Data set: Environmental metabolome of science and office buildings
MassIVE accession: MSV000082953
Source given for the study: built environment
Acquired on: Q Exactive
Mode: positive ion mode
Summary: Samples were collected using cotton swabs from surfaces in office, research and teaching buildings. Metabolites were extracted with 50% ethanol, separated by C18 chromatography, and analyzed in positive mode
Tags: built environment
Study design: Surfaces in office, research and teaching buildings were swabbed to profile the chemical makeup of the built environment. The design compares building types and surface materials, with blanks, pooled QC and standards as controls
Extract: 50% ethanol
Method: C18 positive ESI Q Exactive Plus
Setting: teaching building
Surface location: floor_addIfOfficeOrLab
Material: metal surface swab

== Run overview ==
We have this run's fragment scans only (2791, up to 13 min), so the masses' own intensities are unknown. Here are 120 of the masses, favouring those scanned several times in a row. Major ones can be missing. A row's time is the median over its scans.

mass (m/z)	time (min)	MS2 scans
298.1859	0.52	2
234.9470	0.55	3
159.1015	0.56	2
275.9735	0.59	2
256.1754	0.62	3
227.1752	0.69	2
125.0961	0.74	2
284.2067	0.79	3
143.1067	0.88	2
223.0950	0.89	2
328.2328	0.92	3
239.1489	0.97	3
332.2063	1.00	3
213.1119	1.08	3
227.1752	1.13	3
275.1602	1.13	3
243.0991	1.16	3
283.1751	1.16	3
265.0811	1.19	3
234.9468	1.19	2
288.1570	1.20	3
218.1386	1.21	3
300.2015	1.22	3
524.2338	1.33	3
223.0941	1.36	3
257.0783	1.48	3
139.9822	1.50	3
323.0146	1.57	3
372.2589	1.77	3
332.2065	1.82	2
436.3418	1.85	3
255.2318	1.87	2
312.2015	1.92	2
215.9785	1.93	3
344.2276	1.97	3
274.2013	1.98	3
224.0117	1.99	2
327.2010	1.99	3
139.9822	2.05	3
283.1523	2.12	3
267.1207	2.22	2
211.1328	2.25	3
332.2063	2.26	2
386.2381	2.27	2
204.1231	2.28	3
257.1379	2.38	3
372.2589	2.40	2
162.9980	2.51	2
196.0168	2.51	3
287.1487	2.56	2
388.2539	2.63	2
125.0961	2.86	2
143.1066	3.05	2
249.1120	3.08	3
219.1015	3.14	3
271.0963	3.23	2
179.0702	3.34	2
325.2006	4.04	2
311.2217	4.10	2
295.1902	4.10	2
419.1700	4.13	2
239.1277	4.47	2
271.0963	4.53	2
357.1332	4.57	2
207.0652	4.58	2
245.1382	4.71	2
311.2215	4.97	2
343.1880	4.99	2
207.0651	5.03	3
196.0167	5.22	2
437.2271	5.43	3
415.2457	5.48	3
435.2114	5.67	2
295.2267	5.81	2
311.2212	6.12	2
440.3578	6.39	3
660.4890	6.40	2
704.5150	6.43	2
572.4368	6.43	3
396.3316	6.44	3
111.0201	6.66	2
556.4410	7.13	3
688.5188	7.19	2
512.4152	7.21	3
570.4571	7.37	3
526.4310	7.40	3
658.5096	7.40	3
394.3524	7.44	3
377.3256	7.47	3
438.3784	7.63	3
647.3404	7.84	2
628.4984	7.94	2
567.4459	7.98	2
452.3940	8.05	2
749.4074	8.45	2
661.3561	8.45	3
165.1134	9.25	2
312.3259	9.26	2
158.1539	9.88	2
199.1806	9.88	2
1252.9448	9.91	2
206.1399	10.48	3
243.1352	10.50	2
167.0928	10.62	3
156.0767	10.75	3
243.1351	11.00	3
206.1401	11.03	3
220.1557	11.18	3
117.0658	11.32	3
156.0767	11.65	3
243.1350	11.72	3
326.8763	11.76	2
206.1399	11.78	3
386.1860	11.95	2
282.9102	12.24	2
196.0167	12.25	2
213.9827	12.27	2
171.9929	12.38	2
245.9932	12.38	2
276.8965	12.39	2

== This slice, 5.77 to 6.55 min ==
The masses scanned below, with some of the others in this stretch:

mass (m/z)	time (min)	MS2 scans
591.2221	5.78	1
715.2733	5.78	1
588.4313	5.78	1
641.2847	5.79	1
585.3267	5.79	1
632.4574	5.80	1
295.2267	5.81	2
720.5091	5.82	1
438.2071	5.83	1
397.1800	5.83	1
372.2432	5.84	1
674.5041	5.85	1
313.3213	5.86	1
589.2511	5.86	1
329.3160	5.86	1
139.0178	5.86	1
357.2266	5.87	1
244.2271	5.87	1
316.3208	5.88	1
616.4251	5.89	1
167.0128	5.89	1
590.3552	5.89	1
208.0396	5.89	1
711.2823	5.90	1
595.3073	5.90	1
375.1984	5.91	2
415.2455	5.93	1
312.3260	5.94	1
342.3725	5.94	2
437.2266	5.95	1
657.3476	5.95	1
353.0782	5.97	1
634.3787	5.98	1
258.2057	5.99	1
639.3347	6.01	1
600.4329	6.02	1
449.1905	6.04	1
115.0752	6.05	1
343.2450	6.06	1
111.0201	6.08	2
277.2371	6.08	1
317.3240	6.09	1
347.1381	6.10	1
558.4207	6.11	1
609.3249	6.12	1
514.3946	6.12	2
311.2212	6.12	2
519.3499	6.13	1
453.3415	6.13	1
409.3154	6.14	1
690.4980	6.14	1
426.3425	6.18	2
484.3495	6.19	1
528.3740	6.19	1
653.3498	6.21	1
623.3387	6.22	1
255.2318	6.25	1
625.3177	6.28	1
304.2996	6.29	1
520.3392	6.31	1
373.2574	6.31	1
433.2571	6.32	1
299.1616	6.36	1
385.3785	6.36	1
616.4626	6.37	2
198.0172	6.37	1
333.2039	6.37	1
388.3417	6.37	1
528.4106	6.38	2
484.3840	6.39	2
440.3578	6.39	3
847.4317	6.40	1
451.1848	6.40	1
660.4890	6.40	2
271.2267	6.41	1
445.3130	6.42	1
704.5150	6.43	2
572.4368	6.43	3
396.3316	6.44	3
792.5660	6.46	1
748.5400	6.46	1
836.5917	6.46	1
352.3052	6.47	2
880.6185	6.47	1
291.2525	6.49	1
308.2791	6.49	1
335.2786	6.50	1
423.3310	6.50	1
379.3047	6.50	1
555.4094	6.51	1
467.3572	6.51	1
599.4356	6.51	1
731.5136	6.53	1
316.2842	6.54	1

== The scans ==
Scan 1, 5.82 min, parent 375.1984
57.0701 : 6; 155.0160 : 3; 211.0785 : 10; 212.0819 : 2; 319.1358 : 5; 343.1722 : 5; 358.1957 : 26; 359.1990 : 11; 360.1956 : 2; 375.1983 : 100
Ion C22H31O3S+, likely [M+H]+ of C22H30O3S; structure open. Class: Benzene and substituted derivatives.
Possible structures for C22H30O3S [M+H]+ (probability):
  Cc1cc(O)c(C(C)(C)C)cc1S(=O)c1cc(C(C)(C)C)c(O)cc1C (0.36)
  Cc1cc(S(=O)c2cc(C)c(O)c(C(C)(C)C)c2)cc(C(C)(C)C)c1O (0.18)
  not listed (0.46)
Peak assignments:
  m/z 57.0701 C4H9+
  m/z 155.0160 C7H7O2S+
  m/z 211.0785 C11H15O2S+
  m/z 319.1358 C18H23O3S+
  m/z 343.1722 C21H27O2S+
  m/z 358.1957 C22H30O2S+•
  m/z 375.1983 precursor

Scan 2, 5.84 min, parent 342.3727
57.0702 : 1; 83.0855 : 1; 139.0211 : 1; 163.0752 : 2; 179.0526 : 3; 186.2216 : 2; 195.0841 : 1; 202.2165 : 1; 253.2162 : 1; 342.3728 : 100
Ion formula C22H48NO+; adduct and structure open. This scan alone may not settle the call.

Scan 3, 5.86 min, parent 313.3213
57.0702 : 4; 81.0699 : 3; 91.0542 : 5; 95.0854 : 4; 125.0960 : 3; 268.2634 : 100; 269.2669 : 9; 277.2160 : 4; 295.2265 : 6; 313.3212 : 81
Likely N-[3-(dimethylamino)propyl]tetradecanamide, CCCCCCCCCCCCCC(=O)NCCCN(C)C or a close isomer (C19H40N2O, [M+H]+). Class: Fatty Acyls.
Peak assignments:
  m/z 91.0542 C7H7+
  m/z 268.2634 C17H34NO+
  m/z 313.3212 precursor

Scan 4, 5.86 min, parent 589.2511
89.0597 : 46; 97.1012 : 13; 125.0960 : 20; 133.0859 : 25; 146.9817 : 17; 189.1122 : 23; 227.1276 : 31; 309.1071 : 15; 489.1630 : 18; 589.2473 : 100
Fragments with one fitting formula: 133.0859 C6H13O3+, 125.0960 C8H13O+, 97.1012 C7H13+, 89.0597 C4H9O2+. No confident formula. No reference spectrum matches.

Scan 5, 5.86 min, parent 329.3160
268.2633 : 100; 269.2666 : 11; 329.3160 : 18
Ion C19H41N2O2+, likely [M+H]+ of C19H40N2O2; structure open.
Possible structures for C19H40N2O2 [M+H]+ (probability):
  N,N-dimethyl-3-(tetradecanoylamino)propan-1-amine oxide, CCCCCCCCCCCCCC(=O)NCCC[N+](C)(C)[O-] (0.46)
  not listed (0.54)
Peak assignments:
  m/z 268.2633 C17H34NO+
  m/z 329.3160 precursor

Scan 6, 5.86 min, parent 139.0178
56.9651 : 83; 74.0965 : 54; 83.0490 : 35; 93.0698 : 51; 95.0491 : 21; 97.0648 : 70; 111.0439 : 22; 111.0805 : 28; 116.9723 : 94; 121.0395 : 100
No confident formula. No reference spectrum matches.

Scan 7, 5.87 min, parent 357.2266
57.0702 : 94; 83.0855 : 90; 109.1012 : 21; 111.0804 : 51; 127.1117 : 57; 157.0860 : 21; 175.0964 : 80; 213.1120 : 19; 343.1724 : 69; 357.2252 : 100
Best ion formula, uncertain: C19H33O6+.
Peak assignments:
  m/z 57.0702 C4H9+
  m/z 83.0855 C6H11+
  m/z 109.1012 C8H13+
  m/z 111.0804 C7H11O+
  m/z 127.1117 C8H15O+
  m/z 157.0860 C8H13O3+
  m/z 175.0964 C8H15O4+
  m/z 213.1120 C11H17O4+
  m/z 357.2252 precursor

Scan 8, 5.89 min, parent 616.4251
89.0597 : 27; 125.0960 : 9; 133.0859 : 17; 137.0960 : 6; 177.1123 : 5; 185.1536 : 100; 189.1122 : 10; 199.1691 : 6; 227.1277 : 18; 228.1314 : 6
Tentatively CCCCCCCCC(=O)OCCOCCOCCOCCOCCOCCOCCOCCOCCOCCO (C29H58O12, [M+NH4]+). Class: Fatty Acyls.
Possible structures for C29H58O12 [M+NH4]+ (probability):
  CCCCCCCCC(=O)OCCOCCOCCOCCOCCOCCOCCOCCOCCOCCO (0.57)
  not listed (0.43)
Peak assignments:
  m/z 89.0597 C4H9O2+
  m/z 125.0960 C8H13O+
  m/z 133.0859 C6H13O3+
  m/z 137.0960 C9H13O+
  m/z 177.1123 C8H17O4+
  m/z 185.1536 C11H21O2+
  m/z 189.1122 C9H17O4+
  m/z 199.1691 C12H23O2+
  m/z 227.1277 C12H19O4+

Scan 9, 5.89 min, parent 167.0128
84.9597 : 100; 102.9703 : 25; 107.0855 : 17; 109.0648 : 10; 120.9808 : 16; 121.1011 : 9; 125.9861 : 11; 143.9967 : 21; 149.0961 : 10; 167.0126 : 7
Likely calcium adduct ion: CaC5H7N2O2+.

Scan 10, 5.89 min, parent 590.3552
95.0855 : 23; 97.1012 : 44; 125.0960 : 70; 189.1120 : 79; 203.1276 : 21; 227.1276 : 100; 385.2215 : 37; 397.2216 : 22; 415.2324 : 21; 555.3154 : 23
Best ion formula, uncertain: C29H52NO11+.
Peak assignments:
  m/z 95.0855 C7H11+
  m/z 97.1012 C7H13+
  m/z 125.0960 C8H13O+
  m/z 189.1120 C9H17O4+
  m/z 203.1276 C10H19O4+
  m/z 227.1276 C12H19O4+
  m/z 385.2215 C20H33O7+
  m/z 397.2216 C21H33O7+
  m/z 415.2324 C21H35O8+
  m/z 555.3154 C29H47O10+

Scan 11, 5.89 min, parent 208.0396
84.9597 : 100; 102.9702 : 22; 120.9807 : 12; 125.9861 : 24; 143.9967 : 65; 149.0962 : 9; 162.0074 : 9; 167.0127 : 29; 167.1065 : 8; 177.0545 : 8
Likely calcium adduct ion: CaC7H10N3O2+. This scan alone may not settle the call.

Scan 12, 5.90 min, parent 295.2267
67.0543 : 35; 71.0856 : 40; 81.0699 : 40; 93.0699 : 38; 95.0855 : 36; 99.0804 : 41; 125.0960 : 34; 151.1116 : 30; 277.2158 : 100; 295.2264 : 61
Ion C18H31O3+, likely [M+H]+ of C18H30O3; structure open. Class: Fatty Acyls.
Peak assignments:
  m/z 67.0543 C5H7+
  m/z 71.0856 C5H11+
  m/z 81.0699 C6H9+
  m/z 93.0699 C7H9+
  m/z 95.0855 C7H11+
  m/z 99.0804 C6H11O+
  m/z 125.0960 C8H13O+
  m/z 151.1116 C10H15O+
  m/z 277.2158 C18H29O2+
  m/z 295.2264 precursor

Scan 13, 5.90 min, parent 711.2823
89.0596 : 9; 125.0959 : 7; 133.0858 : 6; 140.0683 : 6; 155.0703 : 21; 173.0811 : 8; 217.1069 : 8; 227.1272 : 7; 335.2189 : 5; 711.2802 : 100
Best ion formula, uncertain: C32H48NaO16+. This ion alone may not settle the call.
Peak assignments:
  m/z 89.0596 C4H9O2+
  m/z 125.0959 C8H13O+
  m/z 133.0858 C6H13O3+
  m/z 155.0703 C8H11O3+
  m/z 173.0811 C8H13O4+
  m/z 217.1069 C10H17O5+
  m/z 227.1272 C12H19O4+
  m/z 335.2189 C18H32NaO4+
  m/z 711.2802 precursor

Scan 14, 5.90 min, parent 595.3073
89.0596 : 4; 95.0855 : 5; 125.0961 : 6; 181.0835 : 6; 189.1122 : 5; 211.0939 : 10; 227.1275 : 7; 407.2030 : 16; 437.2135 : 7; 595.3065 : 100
Best ion formula, uncertain: C29H48NaO11+.
Peak assignments:
  m/z 89.0596 C4H9O2+
  m/z 95.0855 C7H11+
  m/z 125.0961 C8H13O+
  m/z 181.0835 C8H14NaO3+
  m/z 189.1122 C9H17O4+
  m/z 211.0939 C9H16NaO4+
  m/z 227.1275 C12H19O4+
  m/z 407.2030 C20H32NaO7+
  m/z 437.2135 C21H34NaO8+
  m/z 595.3065 precursor

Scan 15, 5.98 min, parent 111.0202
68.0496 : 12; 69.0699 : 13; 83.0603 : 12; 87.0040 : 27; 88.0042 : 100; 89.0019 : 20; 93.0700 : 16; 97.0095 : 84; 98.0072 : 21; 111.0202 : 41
No confident formula. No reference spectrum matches.

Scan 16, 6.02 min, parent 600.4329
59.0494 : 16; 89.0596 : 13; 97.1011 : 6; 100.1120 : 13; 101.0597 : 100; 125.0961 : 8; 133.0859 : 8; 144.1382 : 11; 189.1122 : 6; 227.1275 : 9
Ion C29H62NO11+, likely [M+NH4]+ of C29H58O11; structure open.
Peak assignments:
  m/z 59.0494 C3H7O+
  m/z 89.0596 C4H9O2+
  m/z 97.1011 C7H13+
  m/z 101.0597 C5H9O2+
  m/z 125.0961 C8H13O+
  m/z 133.0859 C6H13O3+
  m/z 189.1122 C9H17O4+
  m/z 227.1275 C12H19O4+

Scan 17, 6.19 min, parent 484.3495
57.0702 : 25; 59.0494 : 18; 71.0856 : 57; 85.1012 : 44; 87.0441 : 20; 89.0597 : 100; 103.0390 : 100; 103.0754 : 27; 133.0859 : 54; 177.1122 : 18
Ion C23H50NO9+, likely [M+NH4]+ of C23H46O9; structure open.
Possible structures for C23H46O9 [M+NH4]+ (probability):
  CCCCCCCCCOCCOCCOCCOCCOCCOCCOCC(=O)O (in silico) (0.18)
  not listed (0.82)
Peak assignments:
  m/z 57.0702 C4H9+
  m/z 59.0494 C3H7O+
  m/z 71.0856 C5H11+
  m/z 85.1012 C6H13+
  m/z 87.0441 C4H7O2+
  m/z 89.0597 C4H9O2+
  m/z 103.0390 C4H7O3+
  m/z 103.0754 C5H11O2+
  m/z 133.0859 C6H13O3+
  m/z 177.1122 C8H17O4+

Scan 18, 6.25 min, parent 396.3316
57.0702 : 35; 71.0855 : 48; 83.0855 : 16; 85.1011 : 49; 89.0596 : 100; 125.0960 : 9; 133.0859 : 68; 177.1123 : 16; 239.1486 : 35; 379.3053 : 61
Tentatively 2-[2-[2-[2-(2-decoxyethoxy)ethoxy]ethoxy]ethoxy]ethanol, CCCCCCCCCCOCCOCCOCCOCCOCCO or a related isomer (C20H42O6, [M+NH4]+). Class: Organooxygen compounds.
Peak assignments:
  m/z 57.0702 C4H9+
  m/z 71.0855 C5H11+
  m/z 83.0855 C6H11+
  m/z 85.1011 C6H13+
  m/z 89.0596 C4H9O2+
  m/z 125.0960 C8H13O+
  m/z 133.0859 C6H13O3+
  m/z 177.1123 C8H17O4+
  m/z 239.1486 C10H23O6+
  m/z 379.3053 C20H43O6+

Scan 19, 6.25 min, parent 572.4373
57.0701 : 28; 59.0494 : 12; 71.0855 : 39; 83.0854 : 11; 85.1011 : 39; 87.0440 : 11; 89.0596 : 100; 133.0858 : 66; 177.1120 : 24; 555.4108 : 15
Tentatively CCCCCCCCCCOCCOCCOCCOCCOCCOCCOCCOCCOCCO or a related isomer (C28H58O10, [M+NH4]+). Class: Organooxygen compounds.
Peak assignments:
  m/z 57.0701 C4H9+
  m/z 59.0494 C3H7O+
  m/z 71.0855 C5H11+
  m/z 83.0854 C6H11+
  m/z 85.1011 C6H13+
  m/z 87.0440 C4H7O2+
  m/z 89.0596 C4H9O2+
  m/z 133.0858 C6H13O3+
  m/z 177.1120 C8H17O4+
  m/z 555.4108 C28H59O10+

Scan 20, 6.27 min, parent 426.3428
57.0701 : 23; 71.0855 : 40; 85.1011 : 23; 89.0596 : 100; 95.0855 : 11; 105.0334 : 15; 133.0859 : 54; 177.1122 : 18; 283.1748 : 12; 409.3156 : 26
Tentatively CCCCCCCCCOCCOCCOCCOCCOCCOCCO or a related isomer (C21H44O7, [M+NH4]+). Class: Organooxygen compounds.
Possible structures for C21H44O7 [M+NH4]+ (probability):
  CCCCCCCCCOCCOCCOCCOCCOCCOCCO (0.37)
  CC(C)CCCCCCOCCOCCOCCOCCOCCOCCO (in silico) (0.04)
  not listed (0.59)
Peak assignments:
  m/z 57.0701 C4H9+
  m/z 71.0855 C5H11+
  m/z 85.1011 C6H13+
  m/z 89.0596 C4H9O2+
  m/z 95.0855 C7H11+
  m/z 105.0334 C7H5O+
  m/z 133.0859 C6H13O3+
  m/z 177.1122 C8H17O4+
  m/z 283.1748 C12H27O7+
  m/z 409.3156 C21H45O7+

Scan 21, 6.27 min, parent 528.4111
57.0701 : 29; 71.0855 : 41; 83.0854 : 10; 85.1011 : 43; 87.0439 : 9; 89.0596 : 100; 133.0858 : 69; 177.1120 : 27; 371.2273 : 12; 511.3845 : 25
Tentatively CCCCCCCCCCOCCOCCOCCOCCOCCOCCOCCOCCO or a related isomer (C26H54O9, [M+NH4]+). Class: Organooxygen compounds.
Peak assignments:
  m/z 57.0701 C4H9+
  m/z 71.0855 C5H11+
  m/z 83.0854 C6H11+
  m/z 85.1011 C6H13+
  m/z 87.0439 C4H7O2+
  m/z 89.0596 C4H9O2+
  m/z 133.0858 C6H13O3+
  m/z 177.1120 C8H17O4+
  m/z 371.2273 C16H35O9+
  m/z 511.3845 C26H55O9+

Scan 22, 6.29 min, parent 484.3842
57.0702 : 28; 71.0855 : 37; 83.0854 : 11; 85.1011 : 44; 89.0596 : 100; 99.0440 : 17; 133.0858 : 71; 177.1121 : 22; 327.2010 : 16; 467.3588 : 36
Tentatively CCCCCCCCCCOCCOCCOCCOCCOCCOCCOCCO or a related isomer (C24H50O8, [M+NH4]+). Class: Organooxygen compounds.
Peak assignments:
  m/z 57.0702 C4H9+
  m/z 71.0855 C5H11+
  m/z 83.0854 C6H11+
  m/z 85.1011 C6H13+
  m/z 89.0596 C4H9O2+
  m/z 99.0440 C5H7O2+
  m/z 133.0858 C6H13O3+
  m/z 177.1121 C8H17O4+
  m/z 327.2010 C14H31O8+
  m/z 467.3588 C24H51O8+

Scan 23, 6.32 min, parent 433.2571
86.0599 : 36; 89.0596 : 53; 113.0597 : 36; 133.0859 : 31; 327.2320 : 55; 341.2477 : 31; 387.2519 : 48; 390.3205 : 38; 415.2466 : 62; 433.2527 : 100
Losses from the precursor: H2O to 415.2466, CH2O2 to 387.2519. Fragments with one fitting formula: 133.0859 C6H13O3+, 113.0597 C6H9O2+, 89.0596 C4H9O2+, 86.0599 C4H8NO+. No confident formula. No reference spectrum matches.

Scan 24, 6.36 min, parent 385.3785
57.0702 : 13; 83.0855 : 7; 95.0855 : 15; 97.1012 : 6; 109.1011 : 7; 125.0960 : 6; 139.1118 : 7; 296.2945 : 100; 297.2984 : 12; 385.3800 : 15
Best ion formula, uncertain: C23H49N2O2+.
Peak assignments:
  m/z 57.0702 C4H9+
  m/z 83.0855 C6H11+
  m/z 95.0855 C7H11+
  m/z 97.1012 C7H13+
  m/z 109.1011 C8H13+
  m/z 125.0960 C8H13O+
  m/z 139.1118 C9H15O+
  m/z 296.2945 C19H38NO+
  m/z 385.3800 precursor

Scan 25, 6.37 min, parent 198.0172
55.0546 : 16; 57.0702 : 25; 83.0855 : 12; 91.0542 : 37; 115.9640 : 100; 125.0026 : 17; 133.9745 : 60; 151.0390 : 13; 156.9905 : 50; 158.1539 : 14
No confident formula. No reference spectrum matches.

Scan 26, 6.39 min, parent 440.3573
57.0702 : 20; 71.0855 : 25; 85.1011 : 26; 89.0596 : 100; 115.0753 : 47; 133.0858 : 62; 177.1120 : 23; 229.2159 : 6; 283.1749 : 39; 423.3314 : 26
Tentatively CCCCCCCCCCOCCOCCOCCOCCOCCOCCO or a related isomer (C22H46O7, [M+NH4]+). Class: Organooxygen compounds.
Peak assignments:
  m/z 57.0702 C4H9+
  m/z 71.0855 C5H11+
  m/z 85.1011 C6H13+
  m/z 89.0596 C4H9O2+
  m/z 115.0753 C6H11O2+
  m/z 133.0858 C6H13O3+
  m/z 177.1120 C8H17O4+
  m/z 229.2159 C14H29O2+
  m/z 283.1749 C12H27O7+
  m/z 423.3314 C22H47O7+

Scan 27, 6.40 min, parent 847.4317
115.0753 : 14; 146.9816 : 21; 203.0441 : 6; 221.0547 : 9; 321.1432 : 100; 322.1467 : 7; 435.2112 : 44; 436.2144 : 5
Best ion formula, uncertain: C36H74NaO16P2+.
Possible structures for C18H37O8P [2M+Na]+ (probability):
  CCCCOCCOP(=O)(OCCOCCCC)OCCOC(=O)CCC (in silico) (0.14)
  CCCCOCCOP(=O)(OCCOCCCC)OCCOC(=O)C(C)C (in silico) (0.04)
  bis(2-butoxyethyl) 2-(4-oxobutoxy)ethyl phosphate, CCCCOCCOP(=O)(OCCOCCCC)OCCOCCCC=O (0.04)
  not listed (0.78)
Peak assignments:
  m/z 115.0753 C6H11O2+
  m/z 146.9816 C2H5NaO4P+
  m/z 203.0441 C6H13NaO4P+
  m/z 221.0547 C6H15NaO5P+
  m/z 321.1432 C12H27NaO6P+

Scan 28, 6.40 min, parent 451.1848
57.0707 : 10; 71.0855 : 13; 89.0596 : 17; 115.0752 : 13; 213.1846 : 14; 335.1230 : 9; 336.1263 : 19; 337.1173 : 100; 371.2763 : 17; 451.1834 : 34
Fragments with one fitting formula: 115.0752 C6H11O2+, 89.0596 C4H9O2+, 71.0855 C5H11+. No confident formula. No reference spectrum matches.

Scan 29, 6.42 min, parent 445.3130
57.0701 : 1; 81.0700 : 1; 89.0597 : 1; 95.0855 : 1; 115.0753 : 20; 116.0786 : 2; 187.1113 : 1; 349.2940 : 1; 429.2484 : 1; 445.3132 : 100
Comes out with scan 26, and the two masses fit one molecule, C22H46O7, as [M+NH4]+ there and [M+Na]+ here. The ion is then C22H46NaO7+.
Peak assignments:
  m/z 57.0701 C4H9+
  m/z 81.0700 C6H9+
  m/z 89.0597 C4H9O2+
  m/z 95.0855 C7H11+
  m/z 115.0753 C6H11O2+
  m/z 187.1113 C13H15O+
  m/z 349.2940 C19H41O5+
  m/z 445.3132 precursor

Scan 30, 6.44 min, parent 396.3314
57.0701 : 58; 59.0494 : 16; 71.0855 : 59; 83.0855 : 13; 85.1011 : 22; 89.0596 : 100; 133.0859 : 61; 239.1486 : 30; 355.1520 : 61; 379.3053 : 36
Tentatively 2-[2-[2-[2-(2-decoxyethoxy)ethoxy]ethoxy]ethoxy]ethanol, CCCCCCCCCCOCCOCCOCCOCCOCCO or a related isomer (C20H42O6, [M+NH4]+). Class: Organooxygen compounds.
Possible structures for C20H42O6 [M+NH4]+ (probability):
  2-[2-[2-[2-(2-decoxyethoxy)ethoxy]ethoxy]ethoxy]ethanol, CCCCCCCCCCOCCOCCOCCOCCOCCO (0.32)
  CCCCCCC(C)CCOCCOCCOCCOCCOCCO (0.05)
  CCCCCCCC(C)COCCOCCOCCOCCOCCO (0.03)
  not listed (0.60)
Peak assignments:
  m/z 57.0701 C4H9+
  m/z 59.0494 C3H7O+
  m/z 71.0855 C5H11+
  m/z 83.0855 C6H11+
  m/z 85.1011 C6H13+
  m/z 89.0596 C4H9O2+
  m/z 133.0859 C6H13O3+
  m/z 239.1486 C10H23O6+
  m/z 379.3053 C20H43O6+

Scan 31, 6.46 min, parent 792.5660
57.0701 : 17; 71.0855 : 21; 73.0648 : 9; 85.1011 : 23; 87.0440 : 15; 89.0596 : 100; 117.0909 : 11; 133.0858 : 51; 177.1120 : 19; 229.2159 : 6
Likely CCCCCCCCCCOCCOCCOCCOCCOCCOCCOCCOCCOCCOCCOCCOCCOCCOCCO or a close isomer (C38H78O15, [M+NH4]+). Class: Organooxygen compounds.
Peak assignments:
  m/z 57.0701 C4H9+
  m/z 71.0855 C5H11+
  m/z 73.0648 C4H9O+
  m/z 85.1011 C6H13+
  m/z 87.0440 C4H7O2+
  m/z 89.0596 C4H9O2+
  m/z 117.0909 C6H13O2+
  m/z 133.0858 C6H13O3+
  m/z 177.1120 C8H17O4+
  m/z 229.2159 C14H29O2+

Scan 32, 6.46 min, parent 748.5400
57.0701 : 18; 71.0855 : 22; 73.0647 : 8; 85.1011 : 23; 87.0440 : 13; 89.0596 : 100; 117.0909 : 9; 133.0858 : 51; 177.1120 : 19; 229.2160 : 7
Tentatively CCCCCCCCCCOCCOCCOCCOCCOCCOCCOCCOCCOCCOCCOCCOCCOCCO or a related isomer (C36H74O14, [M+NH4]+). Class: Organooxygen compounds.
Peak assignments:
  m/z 57.0701 C4H9+
  m/z 71.0855 C5H11+
  m/z 73.0647 C4H9O+
  m/z 85.1011 C6H13+
  m/z 87.0440 C4H7O2+
  m/z 89.0596 C4H9O2+
  m/z 117.0909 C6H13O2+
  m/z 133.0858 C6H13O3+
  m/z 177.1120 C8H17O4+
  m/z 229.2160 C14H29O2+

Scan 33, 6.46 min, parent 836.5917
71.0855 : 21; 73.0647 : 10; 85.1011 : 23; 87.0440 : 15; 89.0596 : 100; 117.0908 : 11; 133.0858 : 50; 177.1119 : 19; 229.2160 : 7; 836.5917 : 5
Tentatively CCCCCCCCCCOCCOCCOCCOCCOCCOCCOCCOCCOCCOCCOCCOCCOCCOCCOCCO or a related isomer (C40H82O16, [M+NH4]+).
Possible structures for C40H82O16 [M+NH4]+ (probability):
  CCCCCCCCCCOCCOCCOCCOCCOCCOCCOCCOCCOCCOCCOCCOCCOCCOCCOCCO (0.29)
  not listed (0.71)
Peak assignments:
  m/z 71.0855 C5H11+
  m/z 73.0647 C4H9O+
  m/z 85.1011 C6H13+
  m/z 87.0440 C4H7O2+
  m/z 89.0596 C4H9O2+
  m/z 117.0908 C6H13O2+
  m/z 133.0858 C6H13O3+
  m/z 177.1119 C8H17O4+
  m/z 229.2160 C14H29O2+
  m/z 836.5917 precursor

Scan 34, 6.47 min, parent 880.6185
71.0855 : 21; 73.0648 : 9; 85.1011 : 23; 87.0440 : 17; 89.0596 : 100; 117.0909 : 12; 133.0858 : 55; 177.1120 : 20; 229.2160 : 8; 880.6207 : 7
Ion C42H90NO17+, likely [M+NH4]+ of C42H86O17; structure open.
Possible structures for C42H86O17 [M+NH4]+ (probability):
  CCCCCCCCCCOCCOCCOCCOCCOCCOCCOCCOCCOCCOCCOCCOCCOCCOCCOCCOCCO (0.47)
  not listed (0.53)
Peak assignments:
  m/z 71.0855 C5H11+
  m/z 73.0648 C4H9O+
  m/z 85.1011 C6H13+
  m/z 87.0440 C4H7O2+
  m/z 89.0596 C4H9O2+
  m/z 117.0909 C6H13O2+
  m/z 133.0858 C6H13O3+
  m/z 177.1120 C8H17O4+
  m/z 229.2160 C14H29O2+
  m/z 880.6207 precursor

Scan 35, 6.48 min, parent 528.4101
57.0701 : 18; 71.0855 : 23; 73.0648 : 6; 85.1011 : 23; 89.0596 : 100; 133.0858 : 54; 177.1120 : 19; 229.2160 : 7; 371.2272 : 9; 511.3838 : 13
Likely CCCCCCCCCCOCCOCCOCCOCCOCCOCCOCCOCCO or a close isomer (C26H54O9, [M+NH4]+). Class: Organooxygen compounds.
Peak assignments:
  m/z 57.0701 C4H9+
  m/z 71.0855 C5H11+
  m/z 73.0648 C4H9O+
  m/z 85.1011 C6H13+
  m/z 89.0596 C4H9O2+
  m/z 133.0858 C6H13O3+
  m/z 177.1120 C8H17O4+
  m/z 229.2160 C14H29O2+
  m/z 371.2272 C16H35O9+
  m/z 511.3838 C26H55O9+

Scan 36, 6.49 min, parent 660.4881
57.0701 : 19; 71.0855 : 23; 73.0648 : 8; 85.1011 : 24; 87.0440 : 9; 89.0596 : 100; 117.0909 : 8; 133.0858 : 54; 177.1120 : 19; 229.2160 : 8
Tentatively CCCCCCCCCCOCCOCCOCCOCCOCCOCCOCCOCCOCCOCCOCCO or a related isomer (C32H66O12, [M+NH4]+). Class: Organooxygen compounds.
Peak assignments:
  m/z 57.0701 C4H9+
  m/z 71.0855 C5H11+
  m/z 73.0648 C4H9O+
  m/z 85.1011 C6H13+
  m/z 87.0440 C4H7O2+
  m/z 89.0596 C4H9O2+
  m/z 117.0909 C6H13O2+
  m/z 133.0858 C6H13O3+
  m/z 177.1120 C8H17O4+
  m/z 229.2160 C14H29O2+

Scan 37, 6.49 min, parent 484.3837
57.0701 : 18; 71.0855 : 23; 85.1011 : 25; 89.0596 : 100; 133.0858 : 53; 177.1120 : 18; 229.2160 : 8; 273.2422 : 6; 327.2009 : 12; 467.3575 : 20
Tentatively CCCCCCCCCCOCCOCCOCCOCCOCCOCCOCCO or a related isomer (C24H50O8, [M+NH4]+). Class: Organooxygen compounds.
Peak assignments:
  m/z 57.0701 C4H9+
  m/z 71.0855 C5H11+
  m/z 85.1011 C6H13+
  m/z 89.0596 C4H9O2+
  m/z 133.0858 C6H13O3+
  m/z 177.1120 C8H17O4+
  m/z 229.2160 C14H29O2+
  m/z 327.2009 C14H31O8+
  m/z 467.3575 C24H51O8+

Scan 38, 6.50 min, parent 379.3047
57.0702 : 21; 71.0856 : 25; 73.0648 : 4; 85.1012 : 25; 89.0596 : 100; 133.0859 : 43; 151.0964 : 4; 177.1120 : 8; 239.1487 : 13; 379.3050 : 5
This mass peaks at the same time as that of scan 18, and together they fit one molecule, C20H42O6, as [M+NH4]+ there and [M+H]+ here. Tentatively 2-[2-[2-[2-(2-decoxyethoxy)ethoxy]ethoxy]ethoxy]ethanol, CCCCCCCCCCOCCOCCOCCOCCOCCO or a related isomer (C20H42O6, [M+H]+). Class: Organooxygen compounds.
Peak assignments:
  m/z 57.0702 C4H9+
  m/z 71.0856 C5H11+
  m/z 73.0648 C4H9O+
  m/z 85.1012 C6H13+
  m/z 89.0596 C4H9O2+
  m/z 133.0859 C6H13O3+
  m/z 177.1120 C8H17O4+
  m/z 239.1487 C10H23O6+
  m/z 379.3050 precursor

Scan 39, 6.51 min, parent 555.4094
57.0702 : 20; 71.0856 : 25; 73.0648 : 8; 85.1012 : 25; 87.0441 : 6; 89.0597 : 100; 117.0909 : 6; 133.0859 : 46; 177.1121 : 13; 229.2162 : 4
This mass peaks at the same time as that of scan 19, and together they fit one molecule, C28H58O10, as [M+NH4]+ there and [M+H]+ here. Tentatively CCCCCCCCCCOCCOCCOCCOCCOCCOCCOCCOCCOCCO or a related isomer (C28H58O10, [M+H]+). Class: Organooxygen compounds.
Peak assignments:
  m/z 57.0702 C4H9+
  m/z 71.0856 C5H11+
  m/z 73.0648 C4H9O+
  m/z 85.1012 C6H13+
  m/z 87.0441 C4H7O2+
  m/z 89.0597 C4H9O2+
  m/z 117.0909 C6H13O2+
  m/z 133.0859 C6H13O3+
  m/z 177.1121 C8H17O4+

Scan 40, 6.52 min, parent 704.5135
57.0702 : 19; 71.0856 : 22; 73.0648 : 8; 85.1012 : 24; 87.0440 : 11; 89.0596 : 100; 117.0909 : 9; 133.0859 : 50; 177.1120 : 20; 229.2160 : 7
Tentatively CCCCCCCCCCOCCOCCOCCOCCOCCOCCOCCOCCOCCOCCOCCOCCO or a related isomer (C34H70O13, [M+NH4]+). Class: Organooxygen compounds.
Peak assignments:
  m/z 57.0702 C4H9+
  m/z 71.0856 C5H11+
  m/z 73.0648 C4H9O+
  m/z 85.1012 C6H13+
  m/z 87.0440 C4H7O2+
  m/z 89.0596 C4H9O2+
  m/z 117.0909 C6H13O2+
  m/z 133.0859 C6H13O3+
  m/z 177.1120 C8H17O4+
  m/z 229.2160 C14H29O2+

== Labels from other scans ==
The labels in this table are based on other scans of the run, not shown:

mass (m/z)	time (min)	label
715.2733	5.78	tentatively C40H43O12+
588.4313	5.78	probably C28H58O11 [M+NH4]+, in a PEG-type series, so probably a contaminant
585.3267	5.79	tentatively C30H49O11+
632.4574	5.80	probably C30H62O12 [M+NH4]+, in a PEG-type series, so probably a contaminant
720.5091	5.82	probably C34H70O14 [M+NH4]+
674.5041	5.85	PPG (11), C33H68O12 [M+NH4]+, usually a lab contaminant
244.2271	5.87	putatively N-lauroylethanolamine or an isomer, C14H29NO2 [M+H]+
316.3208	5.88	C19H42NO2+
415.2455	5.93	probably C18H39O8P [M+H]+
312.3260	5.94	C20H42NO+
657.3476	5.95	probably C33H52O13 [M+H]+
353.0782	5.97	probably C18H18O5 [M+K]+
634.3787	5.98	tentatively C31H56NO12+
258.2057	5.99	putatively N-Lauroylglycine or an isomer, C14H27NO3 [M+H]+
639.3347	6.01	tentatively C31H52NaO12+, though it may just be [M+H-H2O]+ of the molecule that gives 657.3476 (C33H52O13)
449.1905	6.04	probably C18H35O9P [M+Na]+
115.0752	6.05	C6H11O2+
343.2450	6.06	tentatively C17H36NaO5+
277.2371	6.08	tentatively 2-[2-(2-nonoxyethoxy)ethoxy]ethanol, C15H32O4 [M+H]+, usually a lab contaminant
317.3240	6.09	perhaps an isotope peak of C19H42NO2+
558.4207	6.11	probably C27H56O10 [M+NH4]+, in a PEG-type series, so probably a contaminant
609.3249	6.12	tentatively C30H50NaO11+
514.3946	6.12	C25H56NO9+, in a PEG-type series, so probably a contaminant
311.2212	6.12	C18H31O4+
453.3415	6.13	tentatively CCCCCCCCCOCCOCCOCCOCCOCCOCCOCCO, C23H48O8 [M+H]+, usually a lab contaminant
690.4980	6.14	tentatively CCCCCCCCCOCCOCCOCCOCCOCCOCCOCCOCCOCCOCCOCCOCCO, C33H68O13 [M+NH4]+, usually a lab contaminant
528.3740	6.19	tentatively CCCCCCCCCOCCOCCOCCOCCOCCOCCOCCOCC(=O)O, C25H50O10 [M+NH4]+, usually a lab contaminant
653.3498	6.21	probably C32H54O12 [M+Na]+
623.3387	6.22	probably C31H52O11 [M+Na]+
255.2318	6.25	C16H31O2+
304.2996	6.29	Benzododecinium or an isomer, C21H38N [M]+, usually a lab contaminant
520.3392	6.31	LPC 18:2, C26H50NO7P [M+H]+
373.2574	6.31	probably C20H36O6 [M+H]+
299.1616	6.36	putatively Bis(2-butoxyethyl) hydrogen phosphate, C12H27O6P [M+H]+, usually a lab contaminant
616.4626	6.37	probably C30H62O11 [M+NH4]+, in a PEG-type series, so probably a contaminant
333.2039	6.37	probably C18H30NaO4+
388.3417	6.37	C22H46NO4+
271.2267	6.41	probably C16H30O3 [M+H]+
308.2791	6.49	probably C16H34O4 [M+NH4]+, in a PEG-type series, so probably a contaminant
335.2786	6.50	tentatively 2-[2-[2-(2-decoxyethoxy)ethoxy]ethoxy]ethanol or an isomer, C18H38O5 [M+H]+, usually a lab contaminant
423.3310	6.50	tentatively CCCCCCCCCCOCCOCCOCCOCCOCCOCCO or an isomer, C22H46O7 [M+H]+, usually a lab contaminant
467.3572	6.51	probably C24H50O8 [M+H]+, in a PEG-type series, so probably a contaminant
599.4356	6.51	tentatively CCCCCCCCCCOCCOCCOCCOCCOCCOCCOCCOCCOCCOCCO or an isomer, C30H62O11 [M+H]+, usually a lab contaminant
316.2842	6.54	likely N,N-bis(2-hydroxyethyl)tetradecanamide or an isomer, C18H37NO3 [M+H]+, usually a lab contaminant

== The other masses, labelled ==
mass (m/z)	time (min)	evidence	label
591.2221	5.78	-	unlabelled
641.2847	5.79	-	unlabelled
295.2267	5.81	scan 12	probably C18H30O3 [M+H]+
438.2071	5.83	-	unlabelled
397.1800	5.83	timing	probably [M+Na]+ of the molecule that gives 375.1984 (C22H30O3S)
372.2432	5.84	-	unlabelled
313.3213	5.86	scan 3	likely N-[3-(dimethylamino)propyl]tetradecanamide or an isomer, C19H40N2O [M+H]+, usually a lab contaminant
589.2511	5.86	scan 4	unlabelled
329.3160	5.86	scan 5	probably C19H40N2O2 [M+H]+
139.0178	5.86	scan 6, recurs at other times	unlabelled (perhaps background, or a peak's tail)
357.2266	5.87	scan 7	tentatively C19H33O6+
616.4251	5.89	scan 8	tentatively CCCCCCCCC(=O)OCCOCCOCCOCCOCCOCCOCCOCCOCCOCCO, C29H58O12 [M+NH4]+, usually a lab contaminant
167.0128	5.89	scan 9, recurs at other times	probably a calcium adduct ion (perhaps background, or a peak's tail)
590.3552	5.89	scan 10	tentatively C29H52NO11+
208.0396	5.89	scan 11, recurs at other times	probably a calcium adduct ion (perhaps background, or a peak's tail)
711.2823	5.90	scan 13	tentatively C32H48NaO16+
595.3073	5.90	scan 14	tentatively C29H48NaO11+
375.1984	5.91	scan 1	probably C22H30O3S [M+H]+
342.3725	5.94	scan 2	probably C22H48NO+
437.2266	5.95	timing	probably [M+Na]+ of the molecule that gives 415.2455 (C18H39O8P)
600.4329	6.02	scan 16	probably C29H58O11 [M+NH4]+
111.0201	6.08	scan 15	unlabelled
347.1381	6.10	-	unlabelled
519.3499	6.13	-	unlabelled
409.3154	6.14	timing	probably [M+H]+ of the molecule that gives 426.3425 (tentatively CCCCCCCCCOCCOCCOCCOCCOCCOCCO or an isomer), usually a lab contaminant
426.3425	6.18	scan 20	tentatively CCCCCCCCCOCCOCCOCCOCCOCCOCCO or an isomer, C21H44O7 [M+NH4]+, usually a lab contaminant
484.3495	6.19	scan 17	probably C23H46O9 [M+NH4]+
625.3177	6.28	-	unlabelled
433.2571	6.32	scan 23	unlabelled
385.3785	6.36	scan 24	tentatively C23H49N2O2+
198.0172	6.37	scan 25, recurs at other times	unlabelled (perhaps background, or a peak's tail)
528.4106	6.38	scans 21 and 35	likely CCCCCCCCCCOCCOCCOCCOCCOCCOCCOCCOCCO or an isomer, C26H54O9 [M+NH4]+, usually a lab contaminant
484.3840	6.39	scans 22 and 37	tentatively CCCCCCCCCCOCCOCCOCCOCCOCCOCCOCCO or an isomer, C24H50O8 [M+NH4]+, usually a lab contaminant
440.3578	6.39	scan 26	tentatively CCCCCCCCCCOCCOCCOCCOCCOCCOCCO or an isomer, C22H46O7 [M+NH4]+, usually a lab contaminant
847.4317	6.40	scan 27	tentatively C36H74NaO16P2+
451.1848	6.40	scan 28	unlabelled
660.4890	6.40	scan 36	tentatively CCCCCCCCCCOCCOCCOCCOCCOCCOCCOCCOCCOCCOCCOCCO or an isomer, C32H66O12 [M+NH4]+, usually a lab contaminant
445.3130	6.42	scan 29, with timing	probably [M+Na]+ of the molecule that gives 440.3578 (tentatively CCCCCCCCCCOCCOCCOCCOCCOCCOCCO or an isomer), usually a lab contaminant
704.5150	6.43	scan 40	tentatively CCCCCCCCCCOCCOCCOCCOCCOCCOCCOCCOCCOCCOCCOCCOCCO or an isomer, C34H70O13 [M+NH4]+, usually a lab contaminant
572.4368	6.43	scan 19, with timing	probably [M+NH4]+ of the molecule that gives 555.4094 (tentatively CCCCCCCCCCOCCOCCOCCOCCOCCOCCOCCOCCOCCO or an isomer), usually a lab contaminant
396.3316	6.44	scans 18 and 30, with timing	probably [M+NH4]+ of the molecule that gives 379.3047 (C20H42O6), usually a lab contaminant
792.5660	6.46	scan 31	likely CCCCCCCCCCOCCOCCOCCOCCOCCOCCOCCOCCOCCOCCOCCOCCOCCOCCO or an isomer, C38H78O15 [M+NH4]+, usually a lab contaminant
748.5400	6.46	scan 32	tentatively CCCCCCCCCCOCCOCCOCCOCCOCCOCCOCCOCCOCCOCCOCCOCCOCCO or an isomer, C36H74O14 [M+NH4]+, usually a lab contaminant
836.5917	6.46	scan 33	tentatively CCCCCCCCCCOCCOCCOCCOCCOCCOCCOCCOCCOCCOCCOCCOCCOCCOCCOCCO or an isomer, C40H82O16 [M+NH4]+, usually a lab contaminant
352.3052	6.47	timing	probably [M+NH4]+ of the molecule that gives 335.2786 (C18H38O5), usually a lab contaminant
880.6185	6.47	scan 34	probably C42H86O17 [M+NH4]+, in a PEG-type series, so probably a contaminant
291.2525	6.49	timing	probably [M+H]+ of the molecule that gives 308.2791 (C16H34O4), in a PEG-type series, so probably a contaminant
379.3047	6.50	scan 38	tentatively 2-[2-[2-[2-(2-decoxyethoxy)ethoxy]ethoxy]ethoxy]ethanol or an isomer, C20H42O6 [M+H]+, usually a lab contaminant
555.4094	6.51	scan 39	tentatively CCCCCCCCCCOCCOCCOCCOCCOCCOCCOCCOCCOCCO or an isomer, C28H58O10 [M+H]+, usually a lab contaminant
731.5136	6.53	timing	probably [M+H]+ of the molecule that gives 748.5400 (C36H74O14), usually a lab contaminant

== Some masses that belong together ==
- At 5.91 min, 2 masses probably come from one molecule, C22H30O3S: 375.1984 [M+H]+ and 397.1800 [M+Na]+.
- At 5.93 min, 2 masses probably come from one molecule, C18H39O8P: 415.2455 [M+H]+ and 437.2266 [M+Na]+.
- At 6.18 min, 2 masses probably come from one molecule, tentatively CCCCCCCCCOCCOCCOCCOCCOCCOCCO or an isomer (C21H44O7), usually a lab contaminant: 426.3425 [M+NH4]+ and 409.3154 [M+H]+.
- At 6.39 min, 2 masses probably come from one molecule, tentatively CCCCCCCCCCOCCOCCOCCOCCOCCOCCO or an isomer (C22H46O7), usually a lab contaminant: 440.3578 [M+NH4]+ and 445.3130 [M+Na]+.
- At 6.46 min, 2 masses probably come from one molecule, tentatively CCCCCCCCCCOCCOCCOCCOCCOCCOCCOCCOCCOCCOCCOCCOCCOCCO or an isomer (C36H74O14), usually a lab contaminant: 748.5400 [M+NH4]+ and 731.5136 [M+H]+.
- At 6.49 min, 2 masses probably come from one molecule, C16H34O4, in a PEG-type series, so probably a contaminant: 308.2791 [M+NH4]+ and 291.2525 [M+H]+.
- At 6.50 min, 2 masses probably come from one molecule, tentatively 2-[2-[2-(2-decoxyethoxy)ethoxy]ethoxy]ethanol or an isomer (C18H38O5), usually a lab contaminant: 335.2786 [M+H]+ and 352.3052 [M+NH4]+.
- At 6.50 min, 2 masses probably come from one molecule, tentatively 2-[2-[2-[2-(2-decoxyethoxy)ethoxy]ethoxy]ethoxy]ethanol or an isomer (C20H42O6), usually a lab contaminant: 379.3047 [M+H]+ and 396.3316 [M+NH4]+.
- At 6.51 min, 2 masses probably come from one molecule, tentatively CCCCCCCCCCOCCOCCOCCOCCOCCOCCOCCOCCOCCO or an isomer (C28H58O10), usually a lab contaminant: 555.4094 [M+H]+ and 572.4368 [M+NH4]+.